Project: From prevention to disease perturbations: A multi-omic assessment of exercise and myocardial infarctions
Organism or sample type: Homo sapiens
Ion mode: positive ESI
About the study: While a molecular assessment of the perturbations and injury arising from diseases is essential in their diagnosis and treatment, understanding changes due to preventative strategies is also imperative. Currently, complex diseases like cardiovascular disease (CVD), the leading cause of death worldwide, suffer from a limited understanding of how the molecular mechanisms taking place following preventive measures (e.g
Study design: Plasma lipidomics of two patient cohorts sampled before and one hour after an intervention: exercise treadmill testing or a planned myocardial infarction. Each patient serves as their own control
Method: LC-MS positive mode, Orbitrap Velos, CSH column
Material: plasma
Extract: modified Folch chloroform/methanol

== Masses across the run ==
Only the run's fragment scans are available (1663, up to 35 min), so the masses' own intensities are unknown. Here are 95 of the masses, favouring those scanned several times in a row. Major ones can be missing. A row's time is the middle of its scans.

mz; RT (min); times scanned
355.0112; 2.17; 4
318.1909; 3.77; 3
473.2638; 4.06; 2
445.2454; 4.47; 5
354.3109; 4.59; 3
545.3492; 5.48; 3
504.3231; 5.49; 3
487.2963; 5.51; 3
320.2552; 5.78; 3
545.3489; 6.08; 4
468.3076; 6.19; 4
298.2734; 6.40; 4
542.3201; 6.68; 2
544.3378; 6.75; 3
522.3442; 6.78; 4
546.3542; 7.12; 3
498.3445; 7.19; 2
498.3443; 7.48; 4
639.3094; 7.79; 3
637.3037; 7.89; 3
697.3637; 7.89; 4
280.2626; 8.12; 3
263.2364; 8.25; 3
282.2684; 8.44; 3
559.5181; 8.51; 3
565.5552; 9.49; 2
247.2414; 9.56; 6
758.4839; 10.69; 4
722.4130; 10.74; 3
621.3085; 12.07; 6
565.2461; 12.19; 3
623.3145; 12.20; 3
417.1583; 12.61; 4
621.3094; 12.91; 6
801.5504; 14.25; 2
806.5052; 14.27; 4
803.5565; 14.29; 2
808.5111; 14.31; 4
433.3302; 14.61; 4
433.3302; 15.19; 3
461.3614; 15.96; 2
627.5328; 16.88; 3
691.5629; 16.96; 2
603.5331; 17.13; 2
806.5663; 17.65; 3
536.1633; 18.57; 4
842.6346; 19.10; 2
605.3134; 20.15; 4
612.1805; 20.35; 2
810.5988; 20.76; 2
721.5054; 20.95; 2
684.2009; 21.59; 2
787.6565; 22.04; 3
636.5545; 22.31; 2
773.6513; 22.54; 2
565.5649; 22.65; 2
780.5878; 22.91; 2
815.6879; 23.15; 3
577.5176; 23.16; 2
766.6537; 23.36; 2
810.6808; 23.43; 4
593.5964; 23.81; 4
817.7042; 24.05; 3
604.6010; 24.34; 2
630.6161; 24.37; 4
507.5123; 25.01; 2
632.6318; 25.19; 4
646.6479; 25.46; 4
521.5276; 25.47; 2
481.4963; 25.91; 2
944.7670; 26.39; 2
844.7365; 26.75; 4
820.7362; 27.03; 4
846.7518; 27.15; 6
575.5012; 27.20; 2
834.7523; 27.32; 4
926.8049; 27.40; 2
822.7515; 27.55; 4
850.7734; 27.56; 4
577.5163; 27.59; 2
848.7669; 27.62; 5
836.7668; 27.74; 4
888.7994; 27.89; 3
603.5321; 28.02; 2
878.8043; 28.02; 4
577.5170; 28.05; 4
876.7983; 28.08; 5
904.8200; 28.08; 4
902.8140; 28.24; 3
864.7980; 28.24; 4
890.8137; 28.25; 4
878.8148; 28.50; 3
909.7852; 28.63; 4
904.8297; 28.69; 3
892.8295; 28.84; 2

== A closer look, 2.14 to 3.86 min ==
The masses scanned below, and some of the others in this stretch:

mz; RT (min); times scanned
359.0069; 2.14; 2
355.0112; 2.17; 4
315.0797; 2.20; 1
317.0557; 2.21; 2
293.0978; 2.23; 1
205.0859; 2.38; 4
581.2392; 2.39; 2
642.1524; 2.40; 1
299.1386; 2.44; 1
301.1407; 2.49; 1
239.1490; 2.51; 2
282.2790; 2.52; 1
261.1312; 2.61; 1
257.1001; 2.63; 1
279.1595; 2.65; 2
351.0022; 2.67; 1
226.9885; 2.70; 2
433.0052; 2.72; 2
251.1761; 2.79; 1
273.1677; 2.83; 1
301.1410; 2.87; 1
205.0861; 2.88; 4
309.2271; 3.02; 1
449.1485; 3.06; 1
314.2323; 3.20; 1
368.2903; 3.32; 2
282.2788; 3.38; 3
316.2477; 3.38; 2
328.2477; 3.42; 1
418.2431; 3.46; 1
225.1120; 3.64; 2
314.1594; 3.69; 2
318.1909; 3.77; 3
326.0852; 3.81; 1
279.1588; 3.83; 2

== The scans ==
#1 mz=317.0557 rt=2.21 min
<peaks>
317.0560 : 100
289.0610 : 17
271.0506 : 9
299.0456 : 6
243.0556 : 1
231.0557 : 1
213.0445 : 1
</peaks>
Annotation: Precursor loses H2O to 299.0456, CO to 289.0610, CH2O2 to 271.0506. Ranked ion formulas (unconfirmed): C13H14N2NaO4S+, score 0.52. Top candidate: [M+Na]+ of C13H14N2O4S. Under C13H14N2NaO4S+: assigned product ions: 299.0456 C13H12N2NaO3S+, 289.0610 C12H14N2NaO3S+, 271.0506 C12H12N2NaO2S+, 243.0556 C11H12N2NaOS+, 231.0557 C10H12N2NaOS+.

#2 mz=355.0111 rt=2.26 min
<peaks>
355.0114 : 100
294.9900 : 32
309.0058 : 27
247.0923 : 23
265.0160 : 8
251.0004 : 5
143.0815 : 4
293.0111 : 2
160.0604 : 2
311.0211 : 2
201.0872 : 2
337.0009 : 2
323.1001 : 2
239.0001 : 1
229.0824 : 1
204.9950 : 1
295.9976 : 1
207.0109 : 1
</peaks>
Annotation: Precursor loses CH2O2 to 309.0058, C2H4O2 to 294.9900. By mass alone: 143.0815 C6H11N2O2+.

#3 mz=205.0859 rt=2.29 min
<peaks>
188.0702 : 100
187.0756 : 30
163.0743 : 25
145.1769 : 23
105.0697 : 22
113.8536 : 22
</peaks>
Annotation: Precursor loses H2O to 187.0756. By mass alone: 105.0697 C8H9+.

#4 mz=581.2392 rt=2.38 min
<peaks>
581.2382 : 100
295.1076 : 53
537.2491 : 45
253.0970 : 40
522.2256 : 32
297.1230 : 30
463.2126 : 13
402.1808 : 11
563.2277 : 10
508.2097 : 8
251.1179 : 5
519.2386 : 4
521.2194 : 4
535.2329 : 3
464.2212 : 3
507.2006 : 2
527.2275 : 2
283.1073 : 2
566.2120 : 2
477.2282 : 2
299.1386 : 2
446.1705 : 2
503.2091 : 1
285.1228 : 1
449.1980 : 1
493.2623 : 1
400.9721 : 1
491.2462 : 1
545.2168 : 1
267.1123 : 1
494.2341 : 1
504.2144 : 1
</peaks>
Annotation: C33H33N4O6+; most likely C33H32N4O6 as [M+H]+. No structure assigned. Likely class: Tetrapyrroles and derivatives.
Peak formulas, by exact mass: m/z 251.1179 C16H15N2O+ | m/z 253.0970 C15H13N2O2+ | m/z 283.1073 C16H15N2O3+ | m/z 295.1076 C17H15N2O3+ | m/z 297.1230 C17H17N2O3+ | m/z 402.1808 C24H24N3O3+ | m/z 464.2212 C31H30NO3+ | m/z 507.2006 C30H27N4O4+ | m/z 519.2386 C32H31N4O3+ | m/z 527.2275 C30H31N4O5+ | m/z 535.2329 C32H31N4O4+ | m/z 537.2491 C32H33N4O4+ | m/z 563.2277 C33H31N4O5+ | m/z 581.2382 precursor

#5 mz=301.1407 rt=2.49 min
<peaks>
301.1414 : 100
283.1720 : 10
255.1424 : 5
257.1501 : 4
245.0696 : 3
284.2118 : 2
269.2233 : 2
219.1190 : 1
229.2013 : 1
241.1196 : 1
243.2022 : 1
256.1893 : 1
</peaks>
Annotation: Ion formula probably C16H22NaO4+. This ion alone may not settle the call.

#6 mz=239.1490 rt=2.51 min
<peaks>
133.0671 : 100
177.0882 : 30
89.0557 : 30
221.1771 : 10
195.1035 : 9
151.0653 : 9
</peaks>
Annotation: The ion is C10H23O6+. A better scan would help confirm this. Some main peaks are unassigned, so the spectrum may be mixed.

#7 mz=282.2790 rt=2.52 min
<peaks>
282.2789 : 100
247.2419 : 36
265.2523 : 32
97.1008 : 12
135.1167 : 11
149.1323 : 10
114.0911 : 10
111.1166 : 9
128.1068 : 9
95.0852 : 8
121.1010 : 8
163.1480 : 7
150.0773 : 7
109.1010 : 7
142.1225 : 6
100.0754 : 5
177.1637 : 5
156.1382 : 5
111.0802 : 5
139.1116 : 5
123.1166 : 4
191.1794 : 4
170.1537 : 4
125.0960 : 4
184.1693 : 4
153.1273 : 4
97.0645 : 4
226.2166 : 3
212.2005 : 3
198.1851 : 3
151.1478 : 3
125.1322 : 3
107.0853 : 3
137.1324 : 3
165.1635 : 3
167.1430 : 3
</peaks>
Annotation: A weak lead: FA 18:1 amide, C18H35NO, [M+H]+.
Peak formulas, by exact mass: m/z 95.0852 C7H11+ | m/z 97.0645 C6H9O+ | m/z 97.1008 C7H13+ | m/z 100.0754 C5H10NO+ | m/z 107.0853 C8H11+ | m/z 109.1010 C8H13+ | m/z 111.0802 C7H11O+ | m/z 111.1166 C8H15+ | m/z 114.0911 C6H12NO+ | m/z 121.1010 C9H13+ | m/z 123.1166 C9H15+ | m/z 125.0960 C8H13O+ | m/z 125.1322 C9H17+ | m/z 128.1068 C7H14NO+ | m/z 135.1167 C10H15+ | m/z 137.1324 C10H17+ | m/z 139.1116 C9H15O+ | m/z 142.1225 C8H16NO+ | m/z 149.1323 C11H17+ | m/z 151.1478 C11H19+ | m/z 153.1273 C10H17O+ | m/z 156.1382 C9H18NO+ | m/z 165.1635 C12H21+ | m/z 167.1430 C11H19O+ | m/z 170.1537 C10H20NO+ | m/z 184.1693 C11H22NO+ | m/z 198.1851 C12H24NO+ | m/z 212.2005 C13H26NO+ | m/z 226.2166 C14H28NO+ | m/z 247.2419 C18H31+ | m/z 265.2523 C18H33O+ | m/z 282.2789 precursor

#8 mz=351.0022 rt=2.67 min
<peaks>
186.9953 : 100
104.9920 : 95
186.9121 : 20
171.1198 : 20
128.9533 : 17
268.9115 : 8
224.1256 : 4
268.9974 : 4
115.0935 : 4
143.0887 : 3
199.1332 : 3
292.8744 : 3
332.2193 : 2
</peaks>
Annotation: Reads as salt cluster ion (C8H12O8Na5+).

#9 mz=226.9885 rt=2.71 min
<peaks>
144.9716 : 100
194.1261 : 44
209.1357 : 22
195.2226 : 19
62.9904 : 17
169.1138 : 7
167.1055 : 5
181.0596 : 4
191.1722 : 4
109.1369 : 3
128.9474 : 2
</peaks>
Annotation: Reads as salt cluster ion (C4H7O5Na4+). A better scan would help confirm this.

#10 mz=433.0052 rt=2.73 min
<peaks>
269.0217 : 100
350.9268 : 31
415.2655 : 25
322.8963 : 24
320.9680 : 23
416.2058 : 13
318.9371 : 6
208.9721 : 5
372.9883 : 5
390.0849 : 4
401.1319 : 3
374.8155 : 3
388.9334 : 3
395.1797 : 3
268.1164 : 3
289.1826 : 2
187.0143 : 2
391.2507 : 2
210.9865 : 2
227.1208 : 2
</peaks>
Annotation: Reads as salt cluster ion (C10H15O10Na6+). A better scan would help confirm this.

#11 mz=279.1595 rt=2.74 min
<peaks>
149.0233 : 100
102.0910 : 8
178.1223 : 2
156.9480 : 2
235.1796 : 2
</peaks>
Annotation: C16H23O4+; most likely C16H22O4 as [M+H]+. No structure assigned. Likely class: Benzene and substituted derivatives.
Peak formulas, by exact mass: m/z 149.0233 C8H5O3+

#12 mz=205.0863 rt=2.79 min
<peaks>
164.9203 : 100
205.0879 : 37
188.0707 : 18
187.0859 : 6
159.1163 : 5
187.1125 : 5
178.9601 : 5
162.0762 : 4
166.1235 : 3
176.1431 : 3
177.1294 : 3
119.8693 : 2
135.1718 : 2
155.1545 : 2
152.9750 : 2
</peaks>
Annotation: Likely inorganic or metal-containing ion. A better scan would help confirm this.

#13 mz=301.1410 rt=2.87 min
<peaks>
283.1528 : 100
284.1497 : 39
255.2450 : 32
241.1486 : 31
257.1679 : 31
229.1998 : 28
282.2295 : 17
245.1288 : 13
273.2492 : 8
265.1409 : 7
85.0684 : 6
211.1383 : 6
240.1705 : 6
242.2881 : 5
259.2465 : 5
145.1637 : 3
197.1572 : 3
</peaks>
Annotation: Ion formula probably C16H22NaO4+. This ion alone may not settle the call.

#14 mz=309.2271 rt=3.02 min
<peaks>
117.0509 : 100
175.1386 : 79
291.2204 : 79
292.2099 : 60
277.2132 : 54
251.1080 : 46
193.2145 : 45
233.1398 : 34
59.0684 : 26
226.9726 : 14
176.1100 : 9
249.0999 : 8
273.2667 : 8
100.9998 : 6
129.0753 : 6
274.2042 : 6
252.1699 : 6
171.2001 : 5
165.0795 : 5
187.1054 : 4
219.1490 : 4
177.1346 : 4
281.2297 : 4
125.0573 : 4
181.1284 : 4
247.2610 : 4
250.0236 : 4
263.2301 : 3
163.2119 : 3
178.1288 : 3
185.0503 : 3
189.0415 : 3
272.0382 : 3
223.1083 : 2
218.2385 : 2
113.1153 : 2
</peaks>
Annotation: Ion formula probably C15H33O6+. A better scan would help confirm this. Some main peaks are unassigned, so the spectrum may be mixed.

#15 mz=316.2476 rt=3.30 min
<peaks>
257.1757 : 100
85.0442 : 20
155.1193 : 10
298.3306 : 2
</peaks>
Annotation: The ion is C17H34NO4+.

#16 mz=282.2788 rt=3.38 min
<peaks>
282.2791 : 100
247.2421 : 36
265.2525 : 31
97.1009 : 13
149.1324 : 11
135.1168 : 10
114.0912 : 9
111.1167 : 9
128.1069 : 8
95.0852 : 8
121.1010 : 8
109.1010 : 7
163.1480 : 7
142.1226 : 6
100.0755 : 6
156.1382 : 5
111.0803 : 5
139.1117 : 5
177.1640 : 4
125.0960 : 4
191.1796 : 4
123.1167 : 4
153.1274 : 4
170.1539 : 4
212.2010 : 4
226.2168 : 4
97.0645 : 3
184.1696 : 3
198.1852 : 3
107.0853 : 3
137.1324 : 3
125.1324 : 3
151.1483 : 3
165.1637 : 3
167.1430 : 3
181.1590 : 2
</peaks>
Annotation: A weak lead: FA 18:1 amide, C18H35NO, [M+H]+.
Peak formulas, by exact mass: m/z 95.0852 C7H11+ | m/z 97.0645 C6H9O+ | m/z 97.1009 C7H13+ | m/z 100.0755 C5H10NO+ | m/z 107.0853 C8H11+ | m/z 109.1010 C8H13+ | m/z 111.0803 C7H11O+ | m/z 111.1167 C8H15+ | m/z 114.0912 C6H12NO+ | m/z 121.1010 C9H13+ | m/z 123.1167 C9H15+ | m/z 125.0960 C8H13O+ | m/z 125.1324 C9H17+ | m/z 128.1069 C7H14NO+ | m/z 135.1168 C10H15+ | m/z 137.1324 C10H17+ | m/z 139.1117 C9H15O+ | m/z 142.1226 C8H16NO+ | m/z 149.1324 C11H17+ | m/z 151.1483 C11H19+ | m/z 153.1274 C10H17O+ | m/z 156.1382 C9H18NO+ | m/z 165.1637 C12H21+ | m/z 167.1430 C11H19O+ | m/z 170.1539 C10H20NO+ | m/z 181.1590 C12H21O+ | m/z 184.1696 C11H22NO+ | m/z 198.1852 C12H24NO+ | m/z 212.2010 C13H26NO+ | m/z 226.2168 C14H28NO+ | m/z 247.2421 C18H31+ | m/z 265.2525 C18H33O+ | m/z 282.2791 precursor

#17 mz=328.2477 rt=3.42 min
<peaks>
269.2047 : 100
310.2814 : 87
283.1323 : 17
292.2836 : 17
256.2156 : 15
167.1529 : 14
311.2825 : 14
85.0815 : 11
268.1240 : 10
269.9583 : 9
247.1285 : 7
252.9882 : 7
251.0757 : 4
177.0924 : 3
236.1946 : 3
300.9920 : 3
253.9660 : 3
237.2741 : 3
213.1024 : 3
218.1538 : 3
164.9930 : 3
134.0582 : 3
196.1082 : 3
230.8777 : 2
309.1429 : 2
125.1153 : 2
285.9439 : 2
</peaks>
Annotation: The ion is C18H34NO4+. A better scan would help confirm this. Some main peaks are unassigned, so the spectrum may be mixed.

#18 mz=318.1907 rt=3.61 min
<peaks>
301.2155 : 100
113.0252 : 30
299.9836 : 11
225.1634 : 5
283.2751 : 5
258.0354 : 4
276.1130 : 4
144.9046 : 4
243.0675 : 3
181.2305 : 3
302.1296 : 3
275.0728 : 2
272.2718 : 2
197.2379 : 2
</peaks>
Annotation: Ion formula probably C15H28NO6+. A better scan would help confirm this. Some main peaks are unassigned, so the spectrum may be mixed.

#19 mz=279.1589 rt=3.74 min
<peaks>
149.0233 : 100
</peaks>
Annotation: C16H23O4+; most likely C16H22O4 as [M+H]+. No structure assigned. Likely class: Benzene and substituted derivatives.
Peak formulas, by exact mass: m/z 149.0233 C8H5O3+

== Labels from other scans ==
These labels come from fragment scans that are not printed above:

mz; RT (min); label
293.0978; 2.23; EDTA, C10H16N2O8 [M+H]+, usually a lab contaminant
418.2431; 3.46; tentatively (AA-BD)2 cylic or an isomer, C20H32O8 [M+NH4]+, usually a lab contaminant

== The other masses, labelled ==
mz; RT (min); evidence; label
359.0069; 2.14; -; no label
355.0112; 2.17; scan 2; no label
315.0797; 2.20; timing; probably [M+Na]+ of the molecule that gives 293.0978 (EDTA), usually a lab contaminant
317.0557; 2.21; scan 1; no label
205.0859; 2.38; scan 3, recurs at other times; no label (perhaps background, or a peak's tail)
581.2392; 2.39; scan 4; probably C33H32N4O6 [M+H]+
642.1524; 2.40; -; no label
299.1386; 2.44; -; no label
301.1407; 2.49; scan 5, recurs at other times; tentatively C16H22NaO4+ (perhaps background, or a peak's tail)
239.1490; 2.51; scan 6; probably C10H23O6+ (the spectrum may be mixed)
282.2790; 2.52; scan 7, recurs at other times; tentatively FA 18:1 amide, C18H35NO [M+H]+, usually a lab contaminant (perhaps background, or a peak's tail)
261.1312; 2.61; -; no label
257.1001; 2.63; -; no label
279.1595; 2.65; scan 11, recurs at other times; probably C16H22O4 [M+H]+ (perhaps background, or a peak's tail)
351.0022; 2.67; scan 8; probably a salt cluster ion
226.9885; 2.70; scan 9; probably a salt cluster ion
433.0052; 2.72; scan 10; probably a salt cluster ion
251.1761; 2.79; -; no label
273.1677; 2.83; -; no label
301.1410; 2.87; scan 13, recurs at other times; tentatively C16H22NaO4+ (perhaps background, or a peak's tail)
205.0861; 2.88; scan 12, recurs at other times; probably an inorganic or metal-containing ion (perhaps background, or a peak's tail)
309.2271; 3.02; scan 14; tentatively C15H33O6+ (the spectrum may be mixed)
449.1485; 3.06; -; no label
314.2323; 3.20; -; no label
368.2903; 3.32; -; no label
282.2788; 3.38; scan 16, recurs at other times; tentatively FA 18:1 amide, C18H35NO [M+H]+, usually a lab contaminant (perhaps background, or a peak's tail)
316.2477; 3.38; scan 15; probably C17H34NO4+
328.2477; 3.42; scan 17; probably C18H34NO4+ (the spectrum may be mixed)
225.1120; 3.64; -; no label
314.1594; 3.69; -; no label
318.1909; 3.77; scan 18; tentatively C15H28NO6+ (the spectrum may be mixed)
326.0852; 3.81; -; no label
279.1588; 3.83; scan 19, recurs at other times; probably C16H22O4 [M+H]+ (perhaps background, or a peak's tail)

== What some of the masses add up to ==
- At 2.23 min, 2 masses probably come from one molecule, EDTA (C10H16N2O8), usually a lab contaminant: 293.0978 [M+H]+ and 315.0797 [M+Na]+.